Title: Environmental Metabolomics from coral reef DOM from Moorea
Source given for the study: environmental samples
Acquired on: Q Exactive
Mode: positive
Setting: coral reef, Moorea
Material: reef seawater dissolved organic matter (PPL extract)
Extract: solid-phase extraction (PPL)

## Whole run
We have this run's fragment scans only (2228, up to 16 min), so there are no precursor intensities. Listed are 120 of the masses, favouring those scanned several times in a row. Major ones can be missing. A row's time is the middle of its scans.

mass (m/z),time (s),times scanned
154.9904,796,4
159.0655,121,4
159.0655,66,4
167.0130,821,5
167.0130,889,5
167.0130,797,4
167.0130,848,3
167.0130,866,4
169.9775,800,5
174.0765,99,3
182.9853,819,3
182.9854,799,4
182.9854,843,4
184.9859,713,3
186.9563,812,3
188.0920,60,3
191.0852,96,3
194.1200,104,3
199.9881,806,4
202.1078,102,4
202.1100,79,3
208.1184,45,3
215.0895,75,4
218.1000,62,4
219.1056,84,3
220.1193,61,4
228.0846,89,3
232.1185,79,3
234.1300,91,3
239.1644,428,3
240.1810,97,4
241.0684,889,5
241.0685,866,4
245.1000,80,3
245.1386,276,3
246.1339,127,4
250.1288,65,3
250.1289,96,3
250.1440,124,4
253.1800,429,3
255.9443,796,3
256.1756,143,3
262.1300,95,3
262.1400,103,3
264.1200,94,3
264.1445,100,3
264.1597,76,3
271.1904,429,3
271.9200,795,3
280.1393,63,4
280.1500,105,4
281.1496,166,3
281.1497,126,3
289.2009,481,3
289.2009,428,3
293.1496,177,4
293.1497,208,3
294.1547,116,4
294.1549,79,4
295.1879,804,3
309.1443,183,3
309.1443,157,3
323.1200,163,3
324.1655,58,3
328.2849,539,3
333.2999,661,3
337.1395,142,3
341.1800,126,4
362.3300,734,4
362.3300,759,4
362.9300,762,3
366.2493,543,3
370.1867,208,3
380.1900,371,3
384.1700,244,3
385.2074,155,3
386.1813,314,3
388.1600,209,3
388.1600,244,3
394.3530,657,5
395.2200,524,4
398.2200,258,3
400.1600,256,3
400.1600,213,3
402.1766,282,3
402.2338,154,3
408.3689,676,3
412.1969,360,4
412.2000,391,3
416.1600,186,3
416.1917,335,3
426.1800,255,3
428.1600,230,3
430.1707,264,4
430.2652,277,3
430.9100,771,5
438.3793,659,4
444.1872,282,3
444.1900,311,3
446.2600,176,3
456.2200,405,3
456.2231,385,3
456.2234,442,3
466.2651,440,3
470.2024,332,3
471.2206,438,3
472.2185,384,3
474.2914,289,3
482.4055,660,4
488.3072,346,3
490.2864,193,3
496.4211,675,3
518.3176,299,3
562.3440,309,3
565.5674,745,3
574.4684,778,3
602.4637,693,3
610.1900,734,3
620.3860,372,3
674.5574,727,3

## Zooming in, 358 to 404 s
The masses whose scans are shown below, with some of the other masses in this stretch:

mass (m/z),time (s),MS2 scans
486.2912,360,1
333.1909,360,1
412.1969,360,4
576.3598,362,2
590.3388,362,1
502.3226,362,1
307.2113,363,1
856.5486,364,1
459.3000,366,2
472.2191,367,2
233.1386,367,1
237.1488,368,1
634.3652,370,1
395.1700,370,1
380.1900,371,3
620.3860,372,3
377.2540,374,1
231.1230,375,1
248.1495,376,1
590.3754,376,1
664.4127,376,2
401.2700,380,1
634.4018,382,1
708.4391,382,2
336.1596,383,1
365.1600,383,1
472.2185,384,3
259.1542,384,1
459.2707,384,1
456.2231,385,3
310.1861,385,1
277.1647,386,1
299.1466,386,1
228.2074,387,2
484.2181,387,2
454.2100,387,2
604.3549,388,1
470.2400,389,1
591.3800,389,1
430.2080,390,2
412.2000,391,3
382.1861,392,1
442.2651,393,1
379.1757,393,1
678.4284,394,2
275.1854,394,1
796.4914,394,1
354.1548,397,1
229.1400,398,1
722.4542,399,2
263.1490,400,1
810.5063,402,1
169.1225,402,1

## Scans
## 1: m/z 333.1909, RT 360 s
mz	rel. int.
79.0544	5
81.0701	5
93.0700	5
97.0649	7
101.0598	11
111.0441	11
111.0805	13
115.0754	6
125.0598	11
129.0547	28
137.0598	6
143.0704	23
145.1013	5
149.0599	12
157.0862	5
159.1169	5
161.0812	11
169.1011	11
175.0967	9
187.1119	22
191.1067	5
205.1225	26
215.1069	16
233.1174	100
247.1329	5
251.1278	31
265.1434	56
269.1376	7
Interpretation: Likely formula C16H28O7 ([M+H]+, ion C16H29O7+).
Annotated peaks:
  269.1376 = C14H21O5+
  265.1434 = C15H21O4+
  251.1278 = C14H19O4+
  247.1329 = C15H19O3+
  233.1174 = C14H17O3+
  215.1069 = C14H15O2+
  205.1225 = C13H17O2+
  187.1119 = C13H15O+
  175.0967 = C8H15O4+ (C8H14O3 lost)
  169.1011 = C13H13+
  161.0812 = C7H13O4+ (C9H16O3 lost)
  159.1169 = C12H15+
  157.0862 = C8H13O3+ (C8H16O4 lost)
  149.0599 = C9H9O2+
  145.1013 = C11H13+
  143.0704 = C7H11O3+ (C9H18O4 lost)
  137.0598 = C8H9O2+
  129.0547 = C6H9O3+
  125.0598 = C7H9O2+
  115.0754 = C6H11O2+
  111.0805 = C7H11O+
  111.0441 = C6H7O2+
  101.0598 = C5H9O2+
  97.0649 = C6H9O+
  93.0700 = C7H9+
  81.0701 = C6H9+
  79.0544 = C6H7+

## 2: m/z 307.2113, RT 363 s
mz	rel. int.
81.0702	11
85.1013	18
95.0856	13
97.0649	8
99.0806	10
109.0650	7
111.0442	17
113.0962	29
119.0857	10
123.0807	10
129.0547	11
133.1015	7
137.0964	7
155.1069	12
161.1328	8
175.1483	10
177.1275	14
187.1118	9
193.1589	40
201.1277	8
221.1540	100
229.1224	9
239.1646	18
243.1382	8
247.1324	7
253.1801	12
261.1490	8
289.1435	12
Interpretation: Ion formula C15H31O6+; adduct and structure open. Another ion of the same compound would help confirm this.
Annotated peaks:
  253.1801 = C15H25O3+ (3 H2O lost)
  239.1646 = C14H23O3+
  221.1540 = C14H21O2+
  193.1589 = C13H21O+
  177.1275 = C12H17O+
  175.1483 = C13H19+
  161.1328 = C12H17+
  155.1069 = C9H15O2+
  137.0964 = C9H13O+
  133.1015 = C10H13+
  129.0547 = C6H9O3+
  123.0807 = C8H11O+
  119.0857 = C9H11+
  113.0962 = C7H13O+ (C8H18O5 lost)
  111.0442 = C6H7O2+
  109.0650 = C7H9O+
  99.0806 = C6H11O+
  97.0649 = C6H9O+
  95.0856 = C7H11+
  85.1013 = C6H13+
  81.0702 = C6H9+

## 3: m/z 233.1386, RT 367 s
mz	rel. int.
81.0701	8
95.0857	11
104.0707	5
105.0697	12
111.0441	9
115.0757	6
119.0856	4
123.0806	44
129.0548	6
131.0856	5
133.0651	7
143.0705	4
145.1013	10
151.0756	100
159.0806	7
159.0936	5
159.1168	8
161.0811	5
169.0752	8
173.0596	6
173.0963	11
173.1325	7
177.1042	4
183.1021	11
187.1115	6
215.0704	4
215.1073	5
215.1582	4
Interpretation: Likely formula C11H20O5 ([M+H]+, ion C11H21O5+).
Annotated peaks:
  183.1021 = C10H15O3+
  161.0811 = C7H13O4+ (C4H8O lost)
  151.0756 = C9H11O2+
  133.0651 = C9H9O+
  131.0856 = C10H11+
  129.0548 = C6H9O3+ (C5H12O2 lost)
  123.0806 = C8H11O+
  115.0757 = C6H11O2+ (C5H10O3 lost)
  111.0441 = C6H7O2+
  105.0697 = C8H9+
  95.0857 = C7H11+ (C4H10O5 lost)
  81.0701 = C6H9+ (C5H12O5 lost)

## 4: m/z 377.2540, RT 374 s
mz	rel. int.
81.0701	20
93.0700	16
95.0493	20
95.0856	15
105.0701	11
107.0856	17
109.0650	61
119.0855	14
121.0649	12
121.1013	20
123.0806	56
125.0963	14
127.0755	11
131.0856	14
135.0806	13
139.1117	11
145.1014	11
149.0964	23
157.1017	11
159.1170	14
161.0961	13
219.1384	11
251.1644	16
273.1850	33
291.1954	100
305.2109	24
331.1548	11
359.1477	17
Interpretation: Likely formula C19H36O7 ([M+H]+, ion C19H37O7+). Likely class: Fatty Acyls.
Annotated peaks:
  305.2109 = C19H29O3+
  291.1954 = C18H27O3+
  273.1850 = C18H25O2+
  161.0961 = C11H13O+
  159.1170 = C12H15+
  157.1017 = C12H13+
  149.0964 = C10H13O+
  145.1014 = C11H13+
  139.1117 = C9H15O+
  135.0806 = C9H11O+
  131.0856 = C10H11+
  127.0755 = C7H11O2+
  125.0963 = C8H13O+
  123.0806 = C8H11O+
  121.1013 = C9H13+
  121.0649 = C8H9O+
  119.0855 = C9H11+
  109.0650 = C7H9O+
  107.0856 = C8H11+
  105.0701 = C8H9+
  95.0856 = C7H11+
  95.0493 = C6H7O+
  93.0700 = C7H9+
  81.0701 = C6H9+

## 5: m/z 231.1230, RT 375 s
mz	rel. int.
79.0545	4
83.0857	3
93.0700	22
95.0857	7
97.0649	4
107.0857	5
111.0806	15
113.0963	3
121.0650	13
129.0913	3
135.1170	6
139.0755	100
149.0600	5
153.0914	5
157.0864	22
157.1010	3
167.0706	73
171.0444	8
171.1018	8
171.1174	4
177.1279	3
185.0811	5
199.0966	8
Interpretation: Likely formula C11H18O5 ([M+H]+, ion C11H19O5+).
Annotated peaks:
  199.0966 = C10H15O4+ (CH4O lost)
  185.0811 = C9H13O4+ (C2H6O lost)
  171.1018 = C9H15O3+ (C2H4O2 lost)
  167.0706 = C9H11O3+
  157.0864 = C8H13O3+ (C3H6O2 lost)
  153.0914 = C9H13O2+ (C2H6O3 lost)
  149.0600 = C9H9O2+
  139.0755 = C8H11O2+ (C3H8O3 lost)
  135.1170 = C10H15+ (CH4O5 lost)
  121.0650 = C8H9O+
  111.0806 = C7H11O+ (C4H8O4 lost)
  107.0857 = C8H11+ (C3H8O5 lost)
  97.0649 = C6H9O+ (C5H10O4 lost)
  95.0857 = C7H11+ (C4H8O5 lost)
  93.0700 = C7H9+ (C4H10O5 lost)

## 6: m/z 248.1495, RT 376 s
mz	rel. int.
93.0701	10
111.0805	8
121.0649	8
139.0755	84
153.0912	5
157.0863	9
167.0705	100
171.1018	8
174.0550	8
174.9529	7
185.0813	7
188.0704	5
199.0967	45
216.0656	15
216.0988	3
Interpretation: Appears at about the same time as scan 5, and the two masses fit one molecule, C11H18O5, as [M+H]+ there and [M+NH4]+ here. So this ion is probably C11H22NO5+.
Annotated peaks:
  199.0967 = C10H15O4+
  185.0813 = C9H13O4+
  171.1018 = C9H15O3+ (C2H7NO2 lost)
  167.0705 = C9H11O3+
  157.0863 = C8H13O3+ (C3H9NO2 lost)
  153.0912 = C9H13O2+
  139.0755 = C8H11O2+
  121.0649 = C8H9O+
  111.0805 = C7H11O+ (C4H11NO4 lost)
  93.0701 = C7H9+

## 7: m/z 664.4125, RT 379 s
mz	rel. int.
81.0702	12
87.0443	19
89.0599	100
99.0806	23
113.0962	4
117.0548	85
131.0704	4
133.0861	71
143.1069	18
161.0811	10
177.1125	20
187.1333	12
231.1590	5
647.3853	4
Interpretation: Likely formula C29H58O15 ([M+NH4]+, ion C29H62NO15+).
Annotated peaks:
  647.3853 = C29H59O15+ (NH3 lost)
  231.1590 = C12H23O4+
  187.1333 = C10H19O3+
  177.1125 = C8H17O4+
  161.0811 = C7H13O4+
  143.1069 = C8H15O2+
  133.0861 = C6H13O3+
  117.0548 = C5H9O3+
  113.0962 = C7H13O+
  99.0806 = C6H11O+
  89.0599 = C4H9O2+
  87.0443 = C4H7O2+
  81.0702 = C6H9+

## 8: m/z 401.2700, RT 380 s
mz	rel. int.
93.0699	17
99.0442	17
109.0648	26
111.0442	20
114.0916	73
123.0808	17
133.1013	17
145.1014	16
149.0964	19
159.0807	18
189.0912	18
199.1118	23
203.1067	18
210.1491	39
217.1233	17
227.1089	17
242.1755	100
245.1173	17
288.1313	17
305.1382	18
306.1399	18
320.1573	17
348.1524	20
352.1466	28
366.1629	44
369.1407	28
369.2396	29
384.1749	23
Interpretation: Small ions: 149.0964 C10H13O+, 145.1014 C11H13+, 133.1013 C10H13+, 123.0808 C8H11O+, 114.0916 C6H12NO+, 111.0442 C6H7O2+, 109.0648 C7H9O+, 99.0442 C5H7O2+, 93.0699 C7H9+. Formula: undetermined. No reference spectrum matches.

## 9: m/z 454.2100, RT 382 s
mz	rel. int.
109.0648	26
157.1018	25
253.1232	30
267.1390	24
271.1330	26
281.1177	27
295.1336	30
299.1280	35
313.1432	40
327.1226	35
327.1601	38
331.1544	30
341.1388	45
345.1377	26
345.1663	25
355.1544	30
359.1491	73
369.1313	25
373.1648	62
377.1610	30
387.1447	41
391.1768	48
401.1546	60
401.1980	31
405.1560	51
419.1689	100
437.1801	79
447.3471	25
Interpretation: Likely formula C22H28O9 ([M+NH4]+, ion C22H32NO9+).
Annotated peaks:
  437.1801 = C22H29O9+ (NH3 lost)
  419.1689 = C22H27O8+ (H2O + NH3 lost)
  405.1560 = C21H25O8+
  391.1768 = C21H27O7+ (CH5NO2 lost)
  387.1447 = C21H23O7+
  377.1610 = C20H25O7+ (C2H7NO2 lost)
  373.1648 = C21H25O6+
  359.1491 = C20H23O6+
  355.1544 = C21H23O5+
  341.1388 = C20H21O5+
  331.1544 = C19H23O5+ (C3H9NO4 lost)
  327.1601 = C20H23O4+
  327.1226 = C19H19O5+
  313.1432 = C19H21O4+
  295.1336 = C19H19O3+
  271.1330 = C17H19O3+ (C5H13NO6 lost)
  157.1018 = C12H13+
  109.0648 = C7H9O+

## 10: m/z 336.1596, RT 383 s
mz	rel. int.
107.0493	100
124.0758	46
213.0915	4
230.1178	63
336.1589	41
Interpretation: Ion formula C21H22NO3+; adduct and structure open.
Annotated peaks:
  336.1589 = C21H22NO3+ (precursor)
  230.1178 = C14H16NO2+ (C7H6O lost)
  124.0758 = C7H10NO+
  107.0493 = C7H7O+

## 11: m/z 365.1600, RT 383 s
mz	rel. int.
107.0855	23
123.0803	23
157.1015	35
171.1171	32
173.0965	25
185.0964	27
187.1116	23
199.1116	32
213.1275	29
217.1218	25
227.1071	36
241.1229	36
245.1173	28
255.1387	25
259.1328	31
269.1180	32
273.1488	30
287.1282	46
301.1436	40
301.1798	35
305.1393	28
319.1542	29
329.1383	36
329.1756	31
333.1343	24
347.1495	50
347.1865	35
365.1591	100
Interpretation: Ion formula C19H25O7+; adduct and structure open.
Annotated peaks:
  365.1591 = C19H25O7+ (precursor)
  347.1495 = C19H23O6+ (H2O lost)
  333.1343 = C18H21O6+ (CH4O lost)
  329.1383 = C19H21O5+ (2 H2O lost)
  319.1542 = C18H23O5+ (CH2O2 lost)
  305.1393 = C17H21O5+ (C2H4O2 lost)
  301.1436 = C18H21O4+ (CH2O2 + H2O lost)
  287.1282 = C17H19O4+ (C2H6O3 lost)
  273.1488 = C17H21O3+ (C2H4O4 lost)
  269.1180 = C17H17O3+
  259.1328 = C16H19O3+ (C3H6O4 lost)
  255.1387 = C17H19O2+ (C2H6O5 lost)
  245.1173 = C15H17O3+ (C4H8O4 lost)
  241.1229 = C16H17O2+ (C3H8O5 lost)
  227.1071 = C15H15O2+ (C4H10O5 lost)
  217.1218 = C14H17O2+ (C5H8O5 lost)
  213.1275 = C15H17O+ (C4H8O6 lost)
  199.1116 = C14H15O+ (C5H10O6 lost)
  187.1116 = C13H15O+ (C6H10O6 lost)
  185.0964 = C13H13O+ (C6H12O6 lost)
  173.0965 = C12H13O+ (C7H12O6 lost)
  171.1171 = C13H15+ (C6H10O7 lost)
  157.1015 = C12H13+
  123.0803 = C8H11O+
  107.0855 = C8H11+

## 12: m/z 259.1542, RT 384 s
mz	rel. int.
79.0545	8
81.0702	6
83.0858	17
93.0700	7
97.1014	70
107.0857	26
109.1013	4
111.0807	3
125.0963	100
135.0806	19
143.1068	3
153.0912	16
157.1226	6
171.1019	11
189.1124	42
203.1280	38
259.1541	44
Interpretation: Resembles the [M+H]+ spectrum of Diethyl 2-methyl-3-oxosuccinate (CCOC(=O)C(=O)C(C)C(=O)OCC, m/z 203.0914); the precursor differs by +C4H8. Ion C13H23O5+, neutral C13H22O5. Treat the relationship as a lead only.
Annotated peaks:
  259.1541 = C13H23O5+ (precursor)
  203.1280 = C10H19O4+ (C3H4O lost)
  157.1226 = C9H17O2+ (C4H6O3 lost)
  153.0912 = C9H13O2+ (C4H10O3 lost)
  135.0806 = C9H11O+
  125.0963 = C8H13O+ (C5H10O4 lost)
  107.0857 = C8H11+ (C5H12O5 lost)
  97.1014 = C7H13+ (C6H10O5 lost)
  93.0700 = C7H9+ (C6H14O5 lost)
  83.0858 = C6H11+ (C7H12O5 lost)
  81.0702 = C6H9+ (C7H14O5 lost)
  79.0545 = C6H7+ (C7H16O5 lost)

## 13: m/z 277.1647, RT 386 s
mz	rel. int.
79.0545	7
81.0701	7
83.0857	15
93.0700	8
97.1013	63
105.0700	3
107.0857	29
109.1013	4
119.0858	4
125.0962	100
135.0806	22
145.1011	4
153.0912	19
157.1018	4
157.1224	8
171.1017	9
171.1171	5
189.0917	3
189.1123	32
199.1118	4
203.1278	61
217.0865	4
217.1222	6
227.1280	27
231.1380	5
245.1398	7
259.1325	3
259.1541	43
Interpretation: Likely formula C13H24O6 ([M+H]+, ion C13H25O6+).
Chance of each structure for C13H24O6 [M+H]+:
  9-O-(2,3-dihydroxypropyl) 1-O-methyl nonanedioate, COC(=O)CCCCCCCC(=O)OCC(O)CO (in silico) 7%
  other 93%
Annotated peaks:
  259.1541 = C13H23O5+ (H2O lost)
  227.1280 = C12H19O4+
  203.1278 = C10H19O4+ (C3H6O2 lost)
  189.1123 = C9H17O4+ (C4H8O2 lost)
  171.1017 = C9H15O3+ (C4H10O3 lost)
  157.1224 = C9H17O2+ (C4H8O4 lost)
  157.1018 = C12H13+
  145.1011 = C11H13+
  135.0806 = C9H11O+
  125.0962 = C8H13O+ (C5H12O5 lost)
  107.0857 = C8H11+
  97.1013 = C7H13+ (C6H12O6 lost)
  93.0700 = C7H9+
  83.0857 = C6H11+ (C7H14O6 lost)
  81.0701 = C6H9+ (C7H16O6 lost)
  79.0545 = C6H7+

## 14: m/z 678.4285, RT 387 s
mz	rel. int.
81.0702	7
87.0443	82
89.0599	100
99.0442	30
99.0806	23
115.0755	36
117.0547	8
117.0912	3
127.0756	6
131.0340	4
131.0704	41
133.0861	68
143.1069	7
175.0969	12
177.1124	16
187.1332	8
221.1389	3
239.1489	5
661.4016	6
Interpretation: Likely formula C30H60O15 ([M+NH4]+, ion C30H64NO15+).
Annotated peaks:
  661.4016 = C30H61O15+ (NH3 lost)
  239.1489 = C10H23O6+
  187.1332 = C10H19O3+
  177.1124 = C8H17O4+
  175.0969 = C8H15O4+
  143.1069 = C8H15O2+
  133.0861 = C6H13O3+
  131.0704 = C6H11O3+
  127.0756 = C7H11O2+
  117.0547 = C5H9O3+
  115.0755 = C6H11O2+
  99.0806 = C6H11O+
  99.0442 = C5H7O2+
  89.0599 = C4H9O2+
  87.0443 = C4H7O2+
  81.0702 = C6H9+

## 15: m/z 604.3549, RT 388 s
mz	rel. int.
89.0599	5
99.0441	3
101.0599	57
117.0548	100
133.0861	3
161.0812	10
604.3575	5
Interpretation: Likely formula C26H50O14 ([M+NH4]+, ion C26H54NO14+).
Chance of each structure for C26H50O14 [M+NH4]+:
  COC(=O)CCOCCOCCOCCOCCOCCOCCOCCOCCOCCOCCC(=O)OC 12%
  CCOC(=O)CCOCCOCCOCCOCCOCCOCCOCCOCCOCCOCC(=O)OC 9%
  COC(=O)COCCOCCOCCOCCOCCOCCOCCOCCOCCOCCOCC1CO1 (in silico) 3%
  other 76%
Annotated peaks:
  604.3575 = C26H54NO14+ (precursor)
  161.0812 = C7H13O4+
  117.0548 = C5H9O3+
  101.0599 = C5H9O2+
  89.0599 = C4H9O2+

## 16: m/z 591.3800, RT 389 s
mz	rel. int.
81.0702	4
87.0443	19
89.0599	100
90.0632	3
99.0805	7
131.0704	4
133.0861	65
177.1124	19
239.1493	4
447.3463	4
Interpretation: Likely formula C26H52O13 ([M+NH4]+, ion C26H56NO13+). The selected precursor is its M+1 isotope peak.

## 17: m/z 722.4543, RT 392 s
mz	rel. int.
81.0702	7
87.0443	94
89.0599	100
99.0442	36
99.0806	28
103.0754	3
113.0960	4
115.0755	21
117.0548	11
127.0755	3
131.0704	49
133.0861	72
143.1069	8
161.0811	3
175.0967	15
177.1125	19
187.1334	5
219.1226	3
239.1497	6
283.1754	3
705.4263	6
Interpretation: Likely formula C32H64O16 ([M+NH4]+, ion C32H68NO16+).
Annotated peaks:
  705.4263 = C32H65O16+ (NH3 lost)
  239.1497 = C10H23O6+
  187.1334 = C10H19O3+
  177.1125 = C8H17O4+
  175.0967 = C8H15O4+
  143.1069 = C8H15O2+
  133.0861 = C6H13O3+
  131.0704 = C6H11O3+
  117.0548 = C5H9O3+
  115.0755 = C6H11O2+
  99.0806 = C6H11O+
  99.0442 = C5H7O2+
  89.0599 = C4H9O2+
  87.0443 = C4H7O2+
  81.0702 = C6H9+

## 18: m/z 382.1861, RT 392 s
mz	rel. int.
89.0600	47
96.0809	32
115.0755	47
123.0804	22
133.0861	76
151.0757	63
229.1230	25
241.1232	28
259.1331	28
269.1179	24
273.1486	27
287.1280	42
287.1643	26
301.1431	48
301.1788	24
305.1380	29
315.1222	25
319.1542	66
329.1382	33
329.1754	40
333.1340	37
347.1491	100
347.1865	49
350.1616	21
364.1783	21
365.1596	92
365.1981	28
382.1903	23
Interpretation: Ion formula C19H28NO7+; adduct and structure open.
Annotated peaks:
  382.1903 = C19H28NO7+ (precursor)
  365.1596 = C19H25O7+ (NH3 lost)
  347.1491 = C19H23O6+ (H2O + NH3 lost)
  333.1340 = C18H21O6+
  329.1382 = C19H21O5+ (2 H2O + NH3 lost)
  319.1542 = C18H23O5+ (CH5NO2 lost)
  315.1222 = C18H19O5+
  305.1380 = C17H21O5+ (C2H7NO2 lost)
  301.1431 = C18H21O4+
  287.1643 = C18H23O3+ (CH5NO4 lost)
  287.1280 = C17H19O4+
  273.1486 = C17H21O3+ (C2H7NO4 lost)
  269.1179 = C17H17O3+
  259.1331 = C16H19O3+ (C3H9NO4 lost)
  241.1232 = C16H17O2+
  229.1230 = C15H17O2+ (C4H11NO5 lost)
  151.0757 = C9H11O2+
  133.0861 = C6H13O3+
  123.0804 = C8H11O+
  115.0755 = C6H11O2+
  89.0600 = C4H9O2+

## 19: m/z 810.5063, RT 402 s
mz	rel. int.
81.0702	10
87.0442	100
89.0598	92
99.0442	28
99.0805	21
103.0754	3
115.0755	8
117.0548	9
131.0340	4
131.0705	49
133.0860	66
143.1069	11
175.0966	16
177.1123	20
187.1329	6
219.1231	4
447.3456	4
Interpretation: Likely formula C36H72O18 ([M+NH4]+, ion C36H76NO18+).
Annotated peaks:
  187.1329 = C10H19O3+
  177.1123 = C8H17O4+
  175.0966 = C8H15O4+
  143.1069 = C8H15O2+
  133.0860 = C6H13O3+
  131.0705 = C6H11O3+
  131.0340 = C5H7O4+
  117.0548 = C5H9O3+
  115.0755 = C6H11O2+
  99.0805 = C6H11O+
  99.0442 = C5H7O2+
  89.0598 = C4H9O2+
  87.0442 = C4H7O2+
  81.0702 = C6H9+

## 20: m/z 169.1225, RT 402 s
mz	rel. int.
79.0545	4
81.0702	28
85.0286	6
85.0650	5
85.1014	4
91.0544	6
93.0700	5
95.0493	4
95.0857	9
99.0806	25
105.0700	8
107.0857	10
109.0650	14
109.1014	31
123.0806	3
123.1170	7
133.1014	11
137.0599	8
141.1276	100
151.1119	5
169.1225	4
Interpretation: Ion formula C10H17O2+; adduct and structure open. Possibly formed in the source.
Annotated peaks:
  169.1225 = C10H17O2+ (precursor)
  151.1119 = C10H15O+ (H2O lost)
  141.1276 = C9H17O+ (CO lost)
  133.1014 = C10H13+ (2 H2O lost)
  123.1170 = C9H15+ (CH2O2 lost)
  109.1014 = C8H13+ (C2H4O2 lost)
  109.0650 = C7H9O+ (C3H8O lost)
  107.0857 = C8H11+ (C2H6O2 lost)
  105.0700 = C8H9+
  99.0806 = C6H11O+ (C4H6O lost)
  95.0857 = C7H11+ (C3H6O2 lost)
  93.0700 = C7H9+ (C3H8O2 lost)
  91.0544 = C7H7+
  85.0650 = C5H9O+ (C5H8O lost)
  85.0286 = C4H5O2+ (C6H12 lost)
  81.0702 = C6H9+ (C4H8O2 lost)
  79.0545 = C6H7+ (C4H10O2 lost)

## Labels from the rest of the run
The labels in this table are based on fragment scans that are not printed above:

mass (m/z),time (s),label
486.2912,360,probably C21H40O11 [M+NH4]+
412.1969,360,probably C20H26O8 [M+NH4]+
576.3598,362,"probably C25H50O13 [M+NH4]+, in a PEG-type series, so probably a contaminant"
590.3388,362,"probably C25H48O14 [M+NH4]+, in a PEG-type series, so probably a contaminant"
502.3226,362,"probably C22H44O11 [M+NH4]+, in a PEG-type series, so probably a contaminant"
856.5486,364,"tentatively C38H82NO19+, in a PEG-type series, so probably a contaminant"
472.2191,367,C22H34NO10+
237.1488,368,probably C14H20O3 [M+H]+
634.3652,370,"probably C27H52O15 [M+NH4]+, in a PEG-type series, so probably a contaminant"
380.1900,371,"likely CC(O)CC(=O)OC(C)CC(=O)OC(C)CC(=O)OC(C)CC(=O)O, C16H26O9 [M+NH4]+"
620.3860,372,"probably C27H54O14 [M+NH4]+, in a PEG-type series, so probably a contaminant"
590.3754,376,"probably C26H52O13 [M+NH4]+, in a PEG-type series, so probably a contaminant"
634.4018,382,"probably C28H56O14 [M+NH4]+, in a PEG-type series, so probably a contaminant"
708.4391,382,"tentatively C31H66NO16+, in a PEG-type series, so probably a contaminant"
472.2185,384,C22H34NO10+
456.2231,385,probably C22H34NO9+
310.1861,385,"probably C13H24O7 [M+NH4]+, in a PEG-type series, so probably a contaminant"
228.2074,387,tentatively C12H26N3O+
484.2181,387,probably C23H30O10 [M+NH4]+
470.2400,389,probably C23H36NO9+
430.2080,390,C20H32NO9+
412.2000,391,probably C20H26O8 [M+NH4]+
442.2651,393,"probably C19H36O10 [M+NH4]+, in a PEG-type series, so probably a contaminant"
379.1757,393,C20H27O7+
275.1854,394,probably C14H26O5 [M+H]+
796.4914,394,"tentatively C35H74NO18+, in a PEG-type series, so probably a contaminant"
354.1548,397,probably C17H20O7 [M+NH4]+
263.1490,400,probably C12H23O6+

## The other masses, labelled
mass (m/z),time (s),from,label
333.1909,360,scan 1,probably C16H28O7 [M+H]+
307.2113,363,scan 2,probably C15H31O6+
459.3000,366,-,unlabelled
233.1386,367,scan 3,probably C11H20O5 [M+H]+
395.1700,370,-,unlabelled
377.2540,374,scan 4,probably C19H36O7 [M+H]+
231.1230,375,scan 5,probably C11H18O5 [M+H]+
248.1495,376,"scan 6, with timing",probably [M+NH4]+ of the molecule that gives 231.1230 (C11H18O5)
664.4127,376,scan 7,"probably C29H58O15 [M+NH4]+, in a PEG-type series, so probably a contaminant"
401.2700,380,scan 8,unlabelled
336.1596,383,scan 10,C21H22NO3+
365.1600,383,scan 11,C19H25O7+
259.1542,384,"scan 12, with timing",probably [M+H-H2O]+ of the molecule that gives 277.1647 (C13H24O6)
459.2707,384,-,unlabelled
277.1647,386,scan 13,probably C13H24O6 [M+H]+
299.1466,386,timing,probably [M+Na]+ of the molecule that gives 277.1647 (C13H24O6)
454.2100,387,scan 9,probably C22H28O9 [M+NH4]+
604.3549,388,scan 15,"probably C26H50O14 [M+NH4]+, in a PEG-type series, so probably a contaminant"
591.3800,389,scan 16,perhaps an isotope peak of C26H56NO13+
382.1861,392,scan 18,C19H28NO7+
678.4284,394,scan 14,"probably C30H60O15 [M+NH4]+, in a PEG-type series, so probably a contaminant"
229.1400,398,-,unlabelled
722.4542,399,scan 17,"probably C32H64O16 [M+NH4]+, in a PEG-type series, so probably a contaminant"
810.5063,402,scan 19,"probably C36H72O18 [M+NH4]+, in a PEG-type series, so probably a contaminant"
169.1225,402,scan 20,C10H17O2+

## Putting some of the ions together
- At 375 s, 2 masses probably come from one molecule, C11H18O5: 231.1230 [M+H]+ and 248.1495 [M+NH4]+.
- At 386 s, 3 masses probably come from one molecule, C13H24O6: 277.1647 [M+H]+, 299.1466 [M+Na]+ and 259.1542 [M+H-H2O]+.